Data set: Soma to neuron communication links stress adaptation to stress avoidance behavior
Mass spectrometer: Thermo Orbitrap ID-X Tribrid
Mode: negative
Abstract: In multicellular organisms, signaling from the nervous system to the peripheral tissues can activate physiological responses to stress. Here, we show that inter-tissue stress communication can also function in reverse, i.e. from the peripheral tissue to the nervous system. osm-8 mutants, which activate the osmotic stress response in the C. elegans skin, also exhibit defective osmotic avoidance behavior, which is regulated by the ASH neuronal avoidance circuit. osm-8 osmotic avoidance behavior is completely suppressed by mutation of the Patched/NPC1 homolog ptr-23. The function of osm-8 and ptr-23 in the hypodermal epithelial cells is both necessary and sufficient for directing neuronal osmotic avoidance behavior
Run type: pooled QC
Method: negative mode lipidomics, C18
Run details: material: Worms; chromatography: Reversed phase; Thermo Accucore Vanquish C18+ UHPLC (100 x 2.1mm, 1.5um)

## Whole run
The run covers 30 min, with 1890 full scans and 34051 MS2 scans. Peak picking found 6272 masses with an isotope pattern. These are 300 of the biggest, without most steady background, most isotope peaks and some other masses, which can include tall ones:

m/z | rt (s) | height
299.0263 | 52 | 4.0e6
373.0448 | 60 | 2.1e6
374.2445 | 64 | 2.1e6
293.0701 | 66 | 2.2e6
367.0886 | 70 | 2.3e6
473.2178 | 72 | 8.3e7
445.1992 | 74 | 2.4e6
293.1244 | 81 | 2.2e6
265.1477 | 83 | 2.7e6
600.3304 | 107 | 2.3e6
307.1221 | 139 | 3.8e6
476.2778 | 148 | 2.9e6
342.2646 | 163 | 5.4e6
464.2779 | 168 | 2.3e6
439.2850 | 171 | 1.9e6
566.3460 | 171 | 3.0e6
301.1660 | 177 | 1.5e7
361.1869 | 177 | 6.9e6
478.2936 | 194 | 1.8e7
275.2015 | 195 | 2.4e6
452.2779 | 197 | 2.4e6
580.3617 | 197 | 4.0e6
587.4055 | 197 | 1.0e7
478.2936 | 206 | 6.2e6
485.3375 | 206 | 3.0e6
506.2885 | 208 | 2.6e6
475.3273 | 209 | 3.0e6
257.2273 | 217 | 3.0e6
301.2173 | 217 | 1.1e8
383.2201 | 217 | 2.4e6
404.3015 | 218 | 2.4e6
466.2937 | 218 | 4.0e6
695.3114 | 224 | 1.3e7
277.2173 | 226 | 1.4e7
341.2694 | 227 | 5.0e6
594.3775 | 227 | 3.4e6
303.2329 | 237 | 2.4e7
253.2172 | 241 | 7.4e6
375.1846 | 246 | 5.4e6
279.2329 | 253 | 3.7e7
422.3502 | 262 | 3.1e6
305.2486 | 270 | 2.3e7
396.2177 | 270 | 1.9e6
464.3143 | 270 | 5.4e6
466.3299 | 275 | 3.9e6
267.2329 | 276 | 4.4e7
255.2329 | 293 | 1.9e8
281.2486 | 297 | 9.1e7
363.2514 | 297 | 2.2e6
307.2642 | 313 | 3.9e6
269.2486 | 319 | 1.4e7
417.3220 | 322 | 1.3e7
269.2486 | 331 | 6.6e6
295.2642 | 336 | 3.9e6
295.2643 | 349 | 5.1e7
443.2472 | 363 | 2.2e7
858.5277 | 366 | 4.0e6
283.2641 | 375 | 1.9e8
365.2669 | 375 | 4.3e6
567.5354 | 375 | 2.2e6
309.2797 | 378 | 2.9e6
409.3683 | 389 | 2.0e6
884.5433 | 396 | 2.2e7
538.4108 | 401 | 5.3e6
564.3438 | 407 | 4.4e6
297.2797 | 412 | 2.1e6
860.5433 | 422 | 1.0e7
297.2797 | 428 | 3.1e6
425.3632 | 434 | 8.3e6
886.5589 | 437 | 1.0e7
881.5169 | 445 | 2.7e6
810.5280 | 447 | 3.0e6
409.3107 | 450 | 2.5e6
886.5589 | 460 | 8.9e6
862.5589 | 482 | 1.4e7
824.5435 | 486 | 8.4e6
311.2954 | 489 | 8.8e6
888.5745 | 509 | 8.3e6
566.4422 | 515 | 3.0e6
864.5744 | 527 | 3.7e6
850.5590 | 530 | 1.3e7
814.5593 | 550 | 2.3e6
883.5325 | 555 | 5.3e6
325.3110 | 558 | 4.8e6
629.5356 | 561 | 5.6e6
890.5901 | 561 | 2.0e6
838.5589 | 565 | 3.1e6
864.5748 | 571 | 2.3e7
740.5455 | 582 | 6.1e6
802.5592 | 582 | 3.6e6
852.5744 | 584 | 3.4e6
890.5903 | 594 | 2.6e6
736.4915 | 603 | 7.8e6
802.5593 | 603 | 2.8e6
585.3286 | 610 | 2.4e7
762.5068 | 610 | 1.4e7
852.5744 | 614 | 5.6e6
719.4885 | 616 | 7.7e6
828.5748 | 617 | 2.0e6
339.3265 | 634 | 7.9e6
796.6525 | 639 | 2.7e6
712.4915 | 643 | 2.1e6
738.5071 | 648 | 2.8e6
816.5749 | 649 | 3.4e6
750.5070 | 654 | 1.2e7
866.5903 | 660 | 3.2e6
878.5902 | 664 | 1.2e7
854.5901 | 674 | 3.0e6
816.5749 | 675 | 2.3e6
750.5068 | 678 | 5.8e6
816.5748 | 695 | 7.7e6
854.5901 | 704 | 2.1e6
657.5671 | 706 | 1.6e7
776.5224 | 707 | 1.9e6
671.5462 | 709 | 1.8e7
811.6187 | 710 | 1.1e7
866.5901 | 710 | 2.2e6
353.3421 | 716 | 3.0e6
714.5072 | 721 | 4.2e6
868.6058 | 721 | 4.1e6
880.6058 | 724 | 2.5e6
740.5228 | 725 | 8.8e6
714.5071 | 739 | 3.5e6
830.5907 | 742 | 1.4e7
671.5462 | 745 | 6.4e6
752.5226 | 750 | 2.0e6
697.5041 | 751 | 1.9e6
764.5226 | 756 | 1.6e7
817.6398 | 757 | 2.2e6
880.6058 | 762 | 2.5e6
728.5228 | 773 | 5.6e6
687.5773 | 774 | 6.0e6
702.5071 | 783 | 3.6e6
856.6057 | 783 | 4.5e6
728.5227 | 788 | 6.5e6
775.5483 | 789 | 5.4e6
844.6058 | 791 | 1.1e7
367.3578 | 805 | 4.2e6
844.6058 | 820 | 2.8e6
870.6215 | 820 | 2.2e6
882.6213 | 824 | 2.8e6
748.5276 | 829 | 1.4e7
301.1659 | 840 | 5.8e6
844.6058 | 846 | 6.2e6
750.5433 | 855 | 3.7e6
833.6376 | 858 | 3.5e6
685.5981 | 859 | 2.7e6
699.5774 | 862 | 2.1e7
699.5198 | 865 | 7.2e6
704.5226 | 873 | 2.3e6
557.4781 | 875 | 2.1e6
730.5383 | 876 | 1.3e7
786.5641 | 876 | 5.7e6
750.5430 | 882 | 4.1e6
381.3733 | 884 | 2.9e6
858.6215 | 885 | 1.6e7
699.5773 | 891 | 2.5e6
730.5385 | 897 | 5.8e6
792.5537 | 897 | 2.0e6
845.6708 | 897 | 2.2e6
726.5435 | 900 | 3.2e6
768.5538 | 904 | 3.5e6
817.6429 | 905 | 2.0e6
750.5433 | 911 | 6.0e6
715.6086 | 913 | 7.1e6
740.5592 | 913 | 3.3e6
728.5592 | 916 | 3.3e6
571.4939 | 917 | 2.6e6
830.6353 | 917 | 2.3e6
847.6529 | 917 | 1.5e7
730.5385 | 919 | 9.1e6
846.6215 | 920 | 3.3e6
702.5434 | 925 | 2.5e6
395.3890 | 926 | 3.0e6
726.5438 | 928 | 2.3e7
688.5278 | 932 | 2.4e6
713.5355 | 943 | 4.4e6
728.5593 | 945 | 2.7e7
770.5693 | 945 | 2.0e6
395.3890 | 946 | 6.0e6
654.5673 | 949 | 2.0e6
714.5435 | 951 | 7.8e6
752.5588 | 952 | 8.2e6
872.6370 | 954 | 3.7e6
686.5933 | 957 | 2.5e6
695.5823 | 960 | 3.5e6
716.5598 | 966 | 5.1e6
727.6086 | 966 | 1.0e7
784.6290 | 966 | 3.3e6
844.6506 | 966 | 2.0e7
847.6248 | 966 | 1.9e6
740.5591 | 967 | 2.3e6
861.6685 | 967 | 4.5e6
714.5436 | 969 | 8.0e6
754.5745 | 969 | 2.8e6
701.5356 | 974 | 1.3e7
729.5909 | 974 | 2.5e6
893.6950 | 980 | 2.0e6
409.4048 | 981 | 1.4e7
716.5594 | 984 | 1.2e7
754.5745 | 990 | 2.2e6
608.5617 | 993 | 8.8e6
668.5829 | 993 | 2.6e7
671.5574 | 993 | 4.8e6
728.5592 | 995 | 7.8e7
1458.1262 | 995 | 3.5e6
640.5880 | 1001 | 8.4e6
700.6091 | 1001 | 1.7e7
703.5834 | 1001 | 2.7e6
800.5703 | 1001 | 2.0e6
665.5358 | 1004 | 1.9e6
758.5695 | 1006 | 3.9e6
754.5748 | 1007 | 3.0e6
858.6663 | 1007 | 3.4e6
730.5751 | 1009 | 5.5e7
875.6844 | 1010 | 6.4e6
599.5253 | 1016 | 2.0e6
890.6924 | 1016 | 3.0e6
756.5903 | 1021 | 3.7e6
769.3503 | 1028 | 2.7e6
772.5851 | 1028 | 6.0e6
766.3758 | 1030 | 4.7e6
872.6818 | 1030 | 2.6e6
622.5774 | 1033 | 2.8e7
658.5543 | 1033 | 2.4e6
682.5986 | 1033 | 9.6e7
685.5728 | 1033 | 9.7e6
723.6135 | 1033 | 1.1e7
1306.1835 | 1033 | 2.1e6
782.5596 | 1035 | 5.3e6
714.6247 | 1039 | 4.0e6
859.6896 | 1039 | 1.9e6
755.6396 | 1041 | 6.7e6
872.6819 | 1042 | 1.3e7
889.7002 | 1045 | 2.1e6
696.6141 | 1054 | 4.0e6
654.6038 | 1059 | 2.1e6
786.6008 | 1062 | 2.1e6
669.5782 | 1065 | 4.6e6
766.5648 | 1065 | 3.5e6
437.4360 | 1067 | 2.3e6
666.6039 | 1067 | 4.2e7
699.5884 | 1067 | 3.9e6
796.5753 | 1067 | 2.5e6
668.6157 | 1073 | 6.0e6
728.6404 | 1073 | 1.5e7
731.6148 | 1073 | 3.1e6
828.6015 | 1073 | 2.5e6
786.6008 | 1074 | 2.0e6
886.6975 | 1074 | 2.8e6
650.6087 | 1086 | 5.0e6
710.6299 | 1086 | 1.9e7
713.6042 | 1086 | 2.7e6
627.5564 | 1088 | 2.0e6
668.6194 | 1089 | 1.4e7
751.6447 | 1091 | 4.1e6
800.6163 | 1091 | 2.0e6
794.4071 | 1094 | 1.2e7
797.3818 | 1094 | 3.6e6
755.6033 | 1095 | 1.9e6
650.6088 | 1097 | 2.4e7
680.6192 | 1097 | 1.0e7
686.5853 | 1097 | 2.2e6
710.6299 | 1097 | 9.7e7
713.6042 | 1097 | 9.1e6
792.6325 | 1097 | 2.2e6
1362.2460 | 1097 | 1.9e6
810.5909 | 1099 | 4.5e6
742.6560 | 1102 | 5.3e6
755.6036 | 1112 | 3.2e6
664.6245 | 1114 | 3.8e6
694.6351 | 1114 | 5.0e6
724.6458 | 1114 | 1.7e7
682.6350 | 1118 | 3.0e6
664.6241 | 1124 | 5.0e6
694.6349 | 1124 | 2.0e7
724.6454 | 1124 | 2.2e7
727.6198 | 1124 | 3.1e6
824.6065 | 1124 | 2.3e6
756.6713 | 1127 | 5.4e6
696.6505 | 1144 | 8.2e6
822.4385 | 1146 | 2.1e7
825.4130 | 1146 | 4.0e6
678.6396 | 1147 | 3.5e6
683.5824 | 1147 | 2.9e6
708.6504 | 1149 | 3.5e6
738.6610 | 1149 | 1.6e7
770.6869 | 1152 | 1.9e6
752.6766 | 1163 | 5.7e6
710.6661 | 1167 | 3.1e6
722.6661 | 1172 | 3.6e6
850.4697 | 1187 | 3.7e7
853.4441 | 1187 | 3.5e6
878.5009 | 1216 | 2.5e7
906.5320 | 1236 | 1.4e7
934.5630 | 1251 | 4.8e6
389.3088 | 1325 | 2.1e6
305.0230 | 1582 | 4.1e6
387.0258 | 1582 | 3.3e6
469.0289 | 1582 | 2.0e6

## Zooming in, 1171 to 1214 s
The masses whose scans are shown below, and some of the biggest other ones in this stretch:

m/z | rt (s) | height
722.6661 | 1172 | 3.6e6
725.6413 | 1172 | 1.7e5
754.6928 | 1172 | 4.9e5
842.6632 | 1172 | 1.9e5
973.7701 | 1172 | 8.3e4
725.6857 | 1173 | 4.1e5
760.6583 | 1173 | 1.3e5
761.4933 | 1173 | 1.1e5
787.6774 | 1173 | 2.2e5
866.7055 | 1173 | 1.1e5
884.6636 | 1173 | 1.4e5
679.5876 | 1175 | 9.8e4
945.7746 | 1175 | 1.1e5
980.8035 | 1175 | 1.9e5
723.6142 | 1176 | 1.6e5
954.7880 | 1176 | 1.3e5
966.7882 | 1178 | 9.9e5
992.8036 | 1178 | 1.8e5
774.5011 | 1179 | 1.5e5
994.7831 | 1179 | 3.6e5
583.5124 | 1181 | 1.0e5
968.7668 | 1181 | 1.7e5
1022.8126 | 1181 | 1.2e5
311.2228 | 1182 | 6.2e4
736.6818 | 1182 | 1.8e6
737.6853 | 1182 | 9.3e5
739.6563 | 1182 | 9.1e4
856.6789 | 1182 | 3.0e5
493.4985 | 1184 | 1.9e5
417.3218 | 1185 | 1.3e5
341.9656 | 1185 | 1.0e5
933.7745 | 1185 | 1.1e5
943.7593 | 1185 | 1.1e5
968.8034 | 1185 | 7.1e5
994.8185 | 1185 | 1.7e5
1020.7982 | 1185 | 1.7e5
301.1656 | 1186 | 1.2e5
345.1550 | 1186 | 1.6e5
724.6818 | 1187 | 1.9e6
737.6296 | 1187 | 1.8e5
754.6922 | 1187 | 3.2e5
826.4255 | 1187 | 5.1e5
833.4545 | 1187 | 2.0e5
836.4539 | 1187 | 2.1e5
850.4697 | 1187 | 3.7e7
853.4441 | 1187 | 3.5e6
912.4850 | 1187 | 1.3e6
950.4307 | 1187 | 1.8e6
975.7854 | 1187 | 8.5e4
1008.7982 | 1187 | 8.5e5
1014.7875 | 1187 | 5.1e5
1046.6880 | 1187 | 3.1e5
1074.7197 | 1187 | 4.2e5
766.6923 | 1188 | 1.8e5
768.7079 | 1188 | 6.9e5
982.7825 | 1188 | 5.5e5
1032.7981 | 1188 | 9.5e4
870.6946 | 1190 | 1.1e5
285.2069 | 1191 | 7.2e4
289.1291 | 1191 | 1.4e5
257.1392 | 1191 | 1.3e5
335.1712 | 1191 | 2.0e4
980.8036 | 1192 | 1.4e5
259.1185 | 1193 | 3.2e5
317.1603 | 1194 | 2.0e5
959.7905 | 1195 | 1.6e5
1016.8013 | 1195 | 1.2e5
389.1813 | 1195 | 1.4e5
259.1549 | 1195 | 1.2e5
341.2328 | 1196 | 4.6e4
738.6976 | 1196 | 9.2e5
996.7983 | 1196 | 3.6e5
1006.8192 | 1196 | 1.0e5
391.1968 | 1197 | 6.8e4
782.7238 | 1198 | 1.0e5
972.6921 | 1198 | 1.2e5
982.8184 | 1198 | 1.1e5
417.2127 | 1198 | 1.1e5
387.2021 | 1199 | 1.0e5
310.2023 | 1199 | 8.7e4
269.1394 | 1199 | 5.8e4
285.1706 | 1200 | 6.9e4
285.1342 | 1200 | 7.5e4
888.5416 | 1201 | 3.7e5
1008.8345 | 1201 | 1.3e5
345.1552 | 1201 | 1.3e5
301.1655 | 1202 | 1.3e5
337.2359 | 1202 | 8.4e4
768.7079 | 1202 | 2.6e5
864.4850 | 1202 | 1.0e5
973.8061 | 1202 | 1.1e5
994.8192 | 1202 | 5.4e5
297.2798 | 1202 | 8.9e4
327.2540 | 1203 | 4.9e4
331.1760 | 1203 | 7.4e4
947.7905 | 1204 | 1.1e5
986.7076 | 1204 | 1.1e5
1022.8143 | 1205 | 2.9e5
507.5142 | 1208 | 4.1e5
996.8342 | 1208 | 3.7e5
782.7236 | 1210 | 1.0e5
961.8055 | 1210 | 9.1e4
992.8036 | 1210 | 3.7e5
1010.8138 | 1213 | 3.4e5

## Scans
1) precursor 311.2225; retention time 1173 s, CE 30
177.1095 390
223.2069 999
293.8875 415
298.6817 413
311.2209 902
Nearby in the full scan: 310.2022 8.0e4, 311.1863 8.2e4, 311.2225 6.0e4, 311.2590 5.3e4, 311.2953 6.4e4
Tentative composition C18H31O4-. The spectrum may be mixed.

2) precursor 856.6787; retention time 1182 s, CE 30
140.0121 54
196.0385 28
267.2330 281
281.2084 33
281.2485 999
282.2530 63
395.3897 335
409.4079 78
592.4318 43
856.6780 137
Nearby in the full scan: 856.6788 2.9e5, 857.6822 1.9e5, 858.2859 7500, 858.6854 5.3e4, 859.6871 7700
[M-H]- of PE 18:1_26:0, C49H96NO8P (rule-based lipid annotation).
Peaks: 856.6780 C49H95NO8P- precursor; 395.3897 C26H51O2-; 281.2485 C18H33O2-; 267.2330 C17H31O2-; 140.0121 C2H7NO4P-

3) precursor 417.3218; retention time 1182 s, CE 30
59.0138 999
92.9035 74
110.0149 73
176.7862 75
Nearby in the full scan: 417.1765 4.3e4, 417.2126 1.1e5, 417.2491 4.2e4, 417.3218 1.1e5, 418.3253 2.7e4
The ion is C23H45O6-. (p = 0.93).
Peaks: 59.0138 C2H3O2-

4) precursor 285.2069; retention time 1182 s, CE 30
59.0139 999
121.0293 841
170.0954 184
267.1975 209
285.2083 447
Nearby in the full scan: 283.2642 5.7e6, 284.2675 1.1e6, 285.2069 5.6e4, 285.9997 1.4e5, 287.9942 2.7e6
The ion is C16H29O4-. (p = 1.00).
Peaks: 285.2083 C16H29O4- precursor; 121.0293 C7H5O2-; 59.0139 C2H3O2-

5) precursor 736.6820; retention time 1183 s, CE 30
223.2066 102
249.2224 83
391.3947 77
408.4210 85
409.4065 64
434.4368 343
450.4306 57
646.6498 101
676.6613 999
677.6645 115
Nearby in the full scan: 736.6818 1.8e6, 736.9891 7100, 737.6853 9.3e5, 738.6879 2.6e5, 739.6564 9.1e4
Likely formula C44H87NO3 ([M+CH3COO]-, ion C46H90NO5-). (p = 0.99).
Peaks: 676.6613 C44H86NO3-; 646.6498 C43H84NO2-; 450.4306 C29H56NO2-; 434.4368 C29H56NO-; 408.4210 C27H54NO-; 391.3947 C27H51O-; 249.2224 C17H29O-; 223.2066 C15H27O-

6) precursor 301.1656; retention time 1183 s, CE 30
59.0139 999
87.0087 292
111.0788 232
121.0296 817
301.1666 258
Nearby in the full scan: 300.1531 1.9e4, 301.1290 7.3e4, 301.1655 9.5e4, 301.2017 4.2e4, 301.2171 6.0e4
The ion is C15H25O6-. (p = 0.93).
Peaks: 301.1666 C15H25O6- precursor; 121.0296 C7H5O2-; 87.0087 C3H3O3-; 59.0139 C2H3O2-

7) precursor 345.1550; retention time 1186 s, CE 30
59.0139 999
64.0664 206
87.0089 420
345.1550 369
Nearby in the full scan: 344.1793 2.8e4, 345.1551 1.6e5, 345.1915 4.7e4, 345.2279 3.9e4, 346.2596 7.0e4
The ion is C16H25O8-. (p = 0.97).
Peaks: 345.1550 C16H25O8- precursor; 87.0089 C3H3O3-; 59.0139 C2H3O2-

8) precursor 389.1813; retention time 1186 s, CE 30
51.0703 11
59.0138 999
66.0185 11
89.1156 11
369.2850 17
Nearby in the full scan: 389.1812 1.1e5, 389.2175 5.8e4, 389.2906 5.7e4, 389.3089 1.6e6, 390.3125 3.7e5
The ion is C18H29O9-. (p = 0.91).
Peaks: 59.0138 C2H3O2-

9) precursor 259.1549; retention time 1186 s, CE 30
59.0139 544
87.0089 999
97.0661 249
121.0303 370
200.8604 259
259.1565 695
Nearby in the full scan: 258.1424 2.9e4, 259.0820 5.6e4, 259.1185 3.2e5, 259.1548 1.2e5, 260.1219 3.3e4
The ion is C13H23O5-. (p = 0.95).
Peaks: 259.1565 C13H23O5- precursor; 121.0303 C7H5O2-; 97.0661 C6H9O-; 87.0089 C3H3O3-; 59.0139 C2H3O2-

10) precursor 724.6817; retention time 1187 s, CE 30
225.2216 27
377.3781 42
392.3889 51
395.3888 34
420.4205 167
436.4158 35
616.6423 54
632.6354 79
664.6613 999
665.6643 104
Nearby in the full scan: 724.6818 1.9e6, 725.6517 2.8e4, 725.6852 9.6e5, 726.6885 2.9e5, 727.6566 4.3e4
The ion is C45H90NO5-. (p = 1.00).
Peaks: 664.6613 C43H86NO3-; 632.6354 C42H82NO2-; 420.4205 C28H54NO-; 392.3889 C26H50NO-; 377.3781 C26H49O-

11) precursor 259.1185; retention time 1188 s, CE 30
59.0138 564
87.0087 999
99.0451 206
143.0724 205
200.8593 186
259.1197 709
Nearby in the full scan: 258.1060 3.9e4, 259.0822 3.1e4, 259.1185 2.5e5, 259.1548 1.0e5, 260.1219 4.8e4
The ion is C12H19O6-. (p = 1.00).
Peaks: 259.1197 C12H19O6- precursor; 99.0451 C5H7O2-; 87.0087 C3H3O3-; 59.0138 C2H3O2-

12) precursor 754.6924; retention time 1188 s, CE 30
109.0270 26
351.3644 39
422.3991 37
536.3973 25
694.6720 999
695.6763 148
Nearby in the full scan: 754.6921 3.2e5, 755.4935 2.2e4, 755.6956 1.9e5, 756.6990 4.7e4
[M+CH3COO]- of Cer 44:0;O3, C44H89NO4. (p = 0.99).
Peaks: 694.6720 C44H88NO4-

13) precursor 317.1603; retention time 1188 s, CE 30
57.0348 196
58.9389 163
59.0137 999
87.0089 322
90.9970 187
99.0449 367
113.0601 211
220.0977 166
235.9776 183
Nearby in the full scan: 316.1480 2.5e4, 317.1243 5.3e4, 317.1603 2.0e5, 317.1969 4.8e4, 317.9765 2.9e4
The ion is C15H25O7-. (p = 0.92).
Peaks: 113.0601 C6H9O2-; 99.0449 C5H7O2-; 87.0089 C3H3O3-; 59.0137 C2H3O2-; 57.0348 C3H5O-

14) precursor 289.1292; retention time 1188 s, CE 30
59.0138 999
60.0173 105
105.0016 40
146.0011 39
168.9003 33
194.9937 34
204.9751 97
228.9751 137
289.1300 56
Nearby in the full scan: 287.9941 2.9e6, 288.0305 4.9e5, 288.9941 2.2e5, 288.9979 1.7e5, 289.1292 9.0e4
The ion is C13H21O7-. Another ion of the same compound would help confirm this. (p = 0.91).
Peaks: 289.1300 C13H21O7- precursor; 59.0138 C2H3O2-

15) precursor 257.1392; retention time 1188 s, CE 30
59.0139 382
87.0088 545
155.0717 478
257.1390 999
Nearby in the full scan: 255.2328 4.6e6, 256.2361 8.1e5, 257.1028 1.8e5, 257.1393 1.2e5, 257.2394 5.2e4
The ion is C13H21O5-. (p = 0.99).
Peaks: 257.1390 C13H21O5- precursor; 155.0717 C8H11O3-; 87.0088 C3H3O3-; 59.0139 C2H3O2-

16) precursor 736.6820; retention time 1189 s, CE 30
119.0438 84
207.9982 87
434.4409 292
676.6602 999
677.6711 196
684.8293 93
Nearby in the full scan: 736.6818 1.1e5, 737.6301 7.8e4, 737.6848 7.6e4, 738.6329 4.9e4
Likely formula C44H87NO3 ([M+CH3COO]-, ion C46H90NO5-). (p = 0.94). Likely class: Sphingolipids.
Peaks: 676.6602 C44H86NO3-

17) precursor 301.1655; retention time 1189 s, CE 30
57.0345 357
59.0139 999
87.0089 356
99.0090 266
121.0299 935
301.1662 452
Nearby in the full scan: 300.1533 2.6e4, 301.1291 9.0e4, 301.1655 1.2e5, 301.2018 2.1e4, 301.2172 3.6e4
The ion is C15H25O6-. (p = 0.98).
Peaks: 301.1662 C15H25O6- precursor; 121.0299 C7H5O2-; 99.0090 C4H3O3-; 87.0089 C3H3O3-; 59.0139 C2H3O2-; 57.0345 C3H5O-

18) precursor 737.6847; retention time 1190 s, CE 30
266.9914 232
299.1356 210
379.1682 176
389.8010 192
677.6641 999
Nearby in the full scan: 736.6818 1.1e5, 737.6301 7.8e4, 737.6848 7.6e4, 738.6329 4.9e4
The ion is C46H90NO5-. What was isolated is the M+1 isotope of that ion. The spectrum may be mixed.

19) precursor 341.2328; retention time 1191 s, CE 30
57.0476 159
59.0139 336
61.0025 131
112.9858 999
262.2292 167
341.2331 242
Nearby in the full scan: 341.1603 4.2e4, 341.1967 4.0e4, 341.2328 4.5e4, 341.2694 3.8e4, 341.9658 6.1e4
Tentative composition C19H33O5-. Much of the strong signal is not assigned to this ion. The spectrum may be mixed.

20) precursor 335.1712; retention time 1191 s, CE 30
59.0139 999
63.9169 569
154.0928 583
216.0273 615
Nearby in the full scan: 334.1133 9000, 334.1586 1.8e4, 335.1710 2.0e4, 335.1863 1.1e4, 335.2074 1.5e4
Tentative composition C15H27O8-. Another ion of the same compound would help confirm this. Much of the strong signal is not assigned to this ion. The spectrum may be mixed.

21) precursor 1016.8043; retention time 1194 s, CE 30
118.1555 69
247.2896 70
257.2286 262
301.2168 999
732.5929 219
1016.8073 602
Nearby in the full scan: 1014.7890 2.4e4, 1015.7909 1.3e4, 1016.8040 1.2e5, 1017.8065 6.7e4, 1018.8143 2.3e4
Likely formula C61H112NO8P ([M-H]-, ion C61H111NO8P-). (p = 0.90).
Peaks: 1016.8073 C61H111NO8P- precursor; 732.5929 C41H83NO7P-; 301.2168 C20H29O2-

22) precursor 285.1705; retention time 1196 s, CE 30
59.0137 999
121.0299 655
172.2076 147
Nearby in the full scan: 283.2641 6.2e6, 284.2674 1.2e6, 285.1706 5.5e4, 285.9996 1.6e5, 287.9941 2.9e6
The ion is C15H25O5-. (p = 0.93).
Peaks: 121.0299 C7H5O2-; 59.0137 C2H3O2-

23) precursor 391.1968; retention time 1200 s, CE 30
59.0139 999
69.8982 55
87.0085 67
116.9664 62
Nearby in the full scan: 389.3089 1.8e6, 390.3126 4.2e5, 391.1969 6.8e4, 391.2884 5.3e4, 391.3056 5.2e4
The ion is C18H31O9-. (p = 0.93).
Peaks: 87.0085 C3H3O3-; 59.0139 C2H3O2-

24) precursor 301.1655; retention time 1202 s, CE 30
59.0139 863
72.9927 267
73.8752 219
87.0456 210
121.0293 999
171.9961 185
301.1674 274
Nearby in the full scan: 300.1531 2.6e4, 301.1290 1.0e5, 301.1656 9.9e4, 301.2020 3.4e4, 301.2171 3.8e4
The ion is C15H25O6-. (p = 0.96).
Peaks: 301.1674 C15H25O6- precursor; 121.0293 C7H5O2-; 87.0456 C4H7O2-; 72.9927 C2HO3-; 59.0139 C2H3O2-

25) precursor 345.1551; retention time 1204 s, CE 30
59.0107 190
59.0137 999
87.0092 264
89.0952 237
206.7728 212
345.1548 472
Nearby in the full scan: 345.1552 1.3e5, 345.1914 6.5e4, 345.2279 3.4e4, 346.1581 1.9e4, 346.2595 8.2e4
Tentative composition C16H25O8-. (p = 0.54).
Peaks: 345.1548 C16H25O8- precursor; 87.0092 C3H3O3-; 59.0137 C2H3O2-

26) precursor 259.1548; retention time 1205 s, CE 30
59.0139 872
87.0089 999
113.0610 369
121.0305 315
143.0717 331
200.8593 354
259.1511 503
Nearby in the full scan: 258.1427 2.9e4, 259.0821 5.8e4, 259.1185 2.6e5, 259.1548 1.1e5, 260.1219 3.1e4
The ion is C13H23O5-. (p = 1.00).
Peaks: 143.0717 C7H11O3-; 113.0610 C6H9O2-; 87.0089 C3H3O3-; 59.0139 C2H3O2-

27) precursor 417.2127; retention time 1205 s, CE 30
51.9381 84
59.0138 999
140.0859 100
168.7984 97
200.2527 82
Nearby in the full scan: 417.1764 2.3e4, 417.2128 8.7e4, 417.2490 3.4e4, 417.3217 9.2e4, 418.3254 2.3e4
The ion is C20H33O9-. A better scan would help confirm this. (p = 0.95) The spectrum may be mixed.
Peaks: 59.0138 C2H3O2-

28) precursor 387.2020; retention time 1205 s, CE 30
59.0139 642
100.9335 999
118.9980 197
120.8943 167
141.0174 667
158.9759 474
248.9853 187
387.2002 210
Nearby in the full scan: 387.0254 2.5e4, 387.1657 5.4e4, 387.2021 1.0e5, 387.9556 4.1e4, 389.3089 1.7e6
Tentative composition C19H31O8-. A better scan would help confirm this. Much of the strong signal is not assigned to this ion. The spectrum may be mixed.

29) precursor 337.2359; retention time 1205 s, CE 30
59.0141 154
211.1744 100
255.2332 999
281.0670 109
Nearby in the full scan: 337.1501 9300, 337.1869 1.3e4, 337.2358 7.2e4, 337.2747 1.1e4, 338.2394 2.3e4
Tentative composition C18H34NaO4-. Another ion of the same compound would help confirm this. (p = 0.56).
Peaks: 255.2332 C16H31O2-; 59.0141 C2H3O2-

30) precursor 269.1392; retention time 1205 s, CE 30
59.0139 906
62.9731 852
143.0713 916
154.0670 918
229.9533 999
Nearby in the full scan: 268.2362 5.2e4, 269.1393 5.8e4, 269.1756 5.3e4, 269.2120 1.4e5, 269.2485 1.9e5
Tentative composition C14H21O5-. A better scan would help confirm this. The spectrum may be mixed.

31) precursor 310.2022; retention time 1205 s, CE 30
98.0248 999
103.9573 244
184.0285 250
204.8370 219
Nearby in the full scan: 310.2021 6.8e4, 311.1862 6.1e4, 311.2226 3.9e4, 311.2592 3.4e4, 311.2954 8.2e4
Likely formula C17H29NO4 ([M-H]-, ion C17H28NO4-). A better scan would help confirm this. (p = 0.89).
Peaks: 98.0248 C4H4NO2-

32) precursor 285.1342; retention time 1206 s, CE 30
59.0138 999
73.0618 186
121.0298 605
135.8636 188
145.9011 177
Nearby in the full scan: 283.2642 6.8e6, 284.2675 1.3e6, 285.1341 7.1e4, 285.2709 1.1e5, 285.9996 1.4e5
The ion is C14H21O6-. (p = 0.92).
Peaks: 121.0298 C7H5O2-; 59.0138 C2H3O2-

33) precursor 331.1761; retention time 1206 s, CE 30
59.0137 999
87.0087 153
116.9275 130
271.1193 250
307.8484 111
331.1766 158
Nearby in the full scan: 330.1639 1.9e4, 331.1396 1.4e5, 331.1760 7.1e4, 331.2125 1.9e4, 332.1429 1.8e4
The ion is C16H27O7-. (p = 0.92).
Peaks: 331.1766 C16H27O7- precursor; 271.1193 C13H19O6-; 87.0087 C3H3O3-; 59.0137 C2H3O2-

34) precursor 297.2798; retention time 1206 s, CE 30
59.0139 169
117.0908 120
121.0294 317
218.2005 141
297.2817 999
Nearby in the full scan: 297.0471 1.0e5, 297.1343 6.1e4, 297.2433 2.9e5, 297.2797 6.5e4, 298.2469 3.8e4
Tentative composition C19H37O2-. The spectrum may be mixed.

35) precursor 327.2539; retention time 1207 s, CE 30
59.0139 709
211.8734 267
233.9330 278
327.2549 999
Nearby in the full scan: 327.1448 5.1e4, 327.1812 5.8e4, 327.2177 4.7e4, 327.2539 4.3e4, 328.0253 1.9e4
The ion is C19H35O4-. (p = 0.92).
Peaks: 327.2549 C19H35O4- precursor; 59.0139 C2H3O2-

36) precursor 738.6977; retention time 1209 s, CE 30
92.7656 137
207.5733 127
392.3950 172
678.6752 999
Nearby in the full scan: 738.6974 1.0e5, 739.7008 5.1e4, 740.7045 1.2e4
[M+CH3COO]- of Cer 44:0;O2, C44H89NO3. (p = 0.99).
Peaks: 678.6752 C44H88NO3-

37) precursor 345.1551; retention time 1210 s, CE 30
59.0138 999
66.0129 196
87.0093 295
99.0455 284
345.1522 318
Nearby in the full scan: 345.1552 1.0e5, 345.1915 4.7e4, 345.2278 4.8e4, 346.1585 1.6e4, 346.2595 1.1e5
The ion is C16H25O8-. (p = 0.91).
Peaks: 345.1522 C16H25O8- precursor; 99.0455 C5H7O2-; 87.0093 C3H3O3-; 59.0138 C2H3O2-

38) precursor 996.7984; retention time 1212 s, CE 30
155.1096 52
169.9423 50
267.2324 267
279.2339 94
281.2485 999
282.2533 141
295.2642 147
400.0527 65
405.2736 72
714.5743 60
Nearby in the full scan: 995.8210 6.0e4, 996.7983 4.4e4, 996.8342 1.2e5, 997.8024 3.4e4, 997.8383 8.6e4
Likely formula C58H112NO9P ([M-H]-, ion C58H111NO9P-). A better scan would help confirm this. (p = 0.74) The spectrum may be mixed.
Ranked candidates for C58H112NO9P [M-H]-: CCCCCCC=CCCCCCCCCCC(=O)OCC(COP(=O)(O)OCCNC(=O)CCCCCCCCCCCCCCCCC)OC(=O)CCCCCCCCCCCCCCCC, p=0.16; CCCCCCCCC=CCCCCCCCC(=O)OC(COC(=O)CCCCCCCCCCCCCCCC)COP(=O)(O)OCCNC(=O)CCCCCCCCCCCCCCCCC, p=0.12; something else, p=0.72
Peaks: 295.2642 C19H35O2-; 281.2485 C18H33O2-; 267.2324 C17H31O2-

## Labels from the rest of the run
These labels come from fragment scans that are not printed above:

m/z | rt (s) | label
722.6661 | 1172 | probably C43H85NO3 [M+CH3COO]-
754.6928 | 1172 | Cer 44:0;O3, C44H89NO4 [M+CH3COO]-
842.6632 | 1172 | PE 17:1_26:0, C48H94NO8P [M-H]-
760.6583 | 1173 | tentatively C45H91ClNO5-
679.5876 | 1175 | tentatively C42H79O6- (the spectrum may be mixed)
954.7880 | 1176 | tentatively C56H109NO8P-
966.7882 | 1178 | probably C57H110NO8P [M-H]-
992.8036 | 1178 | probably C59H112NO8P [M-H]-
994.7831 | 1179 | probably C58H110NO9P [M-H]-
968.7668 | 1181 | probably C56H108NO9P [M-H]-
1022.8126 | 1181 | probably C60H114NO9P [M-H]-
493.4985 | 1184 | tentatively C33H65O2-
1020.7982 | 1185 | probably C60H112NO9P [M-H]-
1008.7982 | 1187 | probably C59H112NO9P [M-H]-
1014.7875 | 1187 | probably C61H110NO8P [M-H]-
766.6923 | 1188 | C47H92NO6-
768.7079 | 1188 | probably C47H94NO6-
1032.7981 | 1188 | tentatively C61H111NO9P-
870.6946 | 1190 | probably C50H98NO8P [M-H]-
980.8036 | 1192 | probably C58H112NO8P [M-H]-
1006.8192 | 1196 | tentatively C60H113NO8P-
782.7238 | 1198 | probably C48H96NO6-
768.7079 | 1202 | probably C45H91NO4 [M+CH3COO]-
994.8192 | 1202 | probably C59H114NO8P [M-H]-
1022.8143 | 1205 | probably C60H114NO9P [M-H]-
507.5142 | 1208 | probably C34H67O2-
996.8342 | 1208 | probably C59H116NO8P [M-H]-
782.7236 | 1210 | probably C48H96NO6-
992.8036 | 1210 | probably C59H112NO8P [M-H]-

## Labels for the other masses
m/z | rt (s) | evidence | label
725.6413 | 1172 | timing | probably [M+NO3]- of the molecule that gives 722.6661 (C43H85NO3)
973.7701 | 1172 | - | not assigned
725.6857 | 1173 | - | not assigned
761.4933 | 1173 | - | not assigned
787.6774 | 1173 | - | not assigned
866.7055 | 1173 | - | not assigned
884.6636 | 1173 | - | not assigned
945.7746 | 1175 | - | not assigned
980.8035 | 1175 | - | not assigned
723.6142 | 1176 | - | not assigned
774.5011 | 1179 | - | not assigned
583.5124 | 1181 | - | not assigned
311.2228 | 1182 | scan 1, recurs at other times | tentatively C18H31O4- (the spectrum may be mixed) (perhaps background, or a peak's tail)
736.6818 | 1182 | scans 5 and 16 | probably C44H87NO3 [M+CH3COO]-
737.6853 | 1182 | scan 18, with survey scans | probably an isotope peak of 736.6818
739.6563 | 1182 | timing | probably [M+NO3]- of the molecule that gives 736.6818 (C44H87NO3)
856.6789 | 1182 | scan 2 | PE 18:1_26:0, C49H96NO8P [M-H]-
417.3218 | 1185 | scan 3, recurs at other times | C23H45O6- (perhaps background, or a peak's tail)
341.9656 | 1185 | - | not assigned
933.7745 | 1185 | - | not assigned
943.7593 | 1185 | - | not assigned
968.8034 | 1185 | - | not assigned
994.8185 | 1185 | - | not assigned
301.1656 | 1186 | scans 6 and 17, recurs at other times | C15H25O6- (perhaps background, or a peak's tail)
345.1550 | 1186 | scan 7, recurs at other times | C16H25O8- (perhaps background, or a peak's tail)
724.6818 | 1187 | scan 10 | C45H90NO5-
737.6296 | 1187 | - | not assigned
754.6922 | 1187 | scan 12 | Cer 44:0;O3, C44H89NO4 [M+CH3COO]-
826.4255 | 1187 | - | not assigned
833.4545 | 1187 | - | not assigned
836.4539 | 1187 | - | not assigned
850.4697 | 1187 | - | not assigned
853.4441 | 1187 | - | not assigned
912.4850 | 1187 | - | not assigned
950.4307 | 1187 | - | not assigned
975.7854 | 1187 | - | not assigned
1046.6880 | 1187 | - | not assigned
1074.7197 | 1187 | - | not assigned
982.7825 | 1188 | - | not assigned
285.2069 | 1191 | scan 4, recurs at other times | C16H29O4- (perhaps background, or a peak's tail)
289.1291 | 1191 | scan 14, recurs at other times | probably C13H21O7- (perhaps background, or a peak's tail)
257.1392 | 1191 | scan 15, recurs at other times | C13H21O5- (perhaps background, or a peak's tail)
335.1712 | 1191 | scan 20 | tentatively C15H27O8- (the spectrum may be mixed)
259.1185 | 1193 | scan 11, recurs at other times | C12H19O6- (perhaps background, or a peak's tail)
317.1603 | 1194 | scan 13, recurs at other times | C15H25O7- (perhaps background, or a peak's tail)
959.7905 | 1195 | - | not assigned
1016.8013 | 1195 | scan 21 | probably C61H112NO8P [M-H]-
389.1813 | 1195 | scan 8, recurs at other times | C18H29O9- (perhaps background, or a peak's tail)
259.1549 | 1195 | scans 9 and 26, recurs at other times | C13H23O5- (perhaps background, or a peak's tail)
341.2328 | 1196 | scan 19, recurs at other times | tentatively C19H33O5- (the spectrum may be mixed) (perhaps background, or a peak's tail)
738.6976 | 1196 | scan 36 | Cer 44:0;O2, C44H89NO3 [M+CH3COO]-
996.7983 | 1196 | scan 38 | probably C58H112NO9P [M-H]- (the spectrum may be mixed)
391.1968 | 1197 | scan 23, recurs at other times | C18H31O9- (perhaps background, or a peak's tail)
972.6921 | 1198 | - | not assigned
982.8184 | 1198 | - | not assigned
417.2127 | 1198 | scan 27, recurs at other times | probably C20H33O9- (the spectrum may be mixed) (perhaps background, or a peak's tail)
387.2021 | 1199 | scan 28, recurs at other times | tentatively C19H31O8- (the spectrum may be mixed) (perhaps background, or a peak's tail)
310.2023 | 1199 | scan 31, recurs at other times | probably C17H29NO4 [M-H]- (perhaps background, or a peak's tail)
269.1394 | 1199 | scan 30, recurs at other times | tentatively C14H21O5- (the spectrum may be mixed) (perhaps background, or a peak's tail)
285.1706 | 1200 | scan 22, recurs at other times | C15H25O5- (perhaps background, or a peak's tail)
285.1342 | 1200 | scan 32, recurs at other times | C14H21O6- (perhaps background, or a peak's tail)
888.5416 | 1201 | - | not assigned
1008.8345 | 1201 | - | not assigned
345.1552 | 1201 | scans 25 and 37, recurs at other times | tentatively C16H25O8- (perhaps background, or a peak's tail)
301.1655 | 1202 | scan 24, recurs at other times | C15H25O6- (perhaps background, or a peak's tail)
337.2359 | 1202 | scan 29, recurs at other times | tentatively C18H34NaO4- (perhaps background, or a peak's tail)
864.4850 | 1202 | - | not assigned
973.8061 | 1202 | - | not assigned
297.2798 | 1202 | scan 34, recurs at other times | tentatively C19H37O2- (the spectrum may be mixed) (perhaps background, or a peak's tail)
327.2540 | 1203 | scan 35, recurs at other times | C19H35O4- (perhaps background, or a peak's tail)
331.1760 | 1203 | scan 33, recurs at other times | C16H27O7- (perhaps background, or a peak's tail)
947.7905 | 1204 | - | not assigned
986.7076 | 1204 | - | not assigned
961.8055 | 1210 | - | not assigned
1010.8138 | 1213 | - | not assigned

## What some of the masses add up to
- At 1172 s, 2 masses probably come from one molecule, C43H85NO3: 722.6661 [M+CH3COO]- and 725.6413 [M+NO3]-.
- At 1182 s, 2 masses probably come from one molecule, C44H87NO3: 736.6818 [M+CH3COO]- and 739.6563 [M+NO3]-.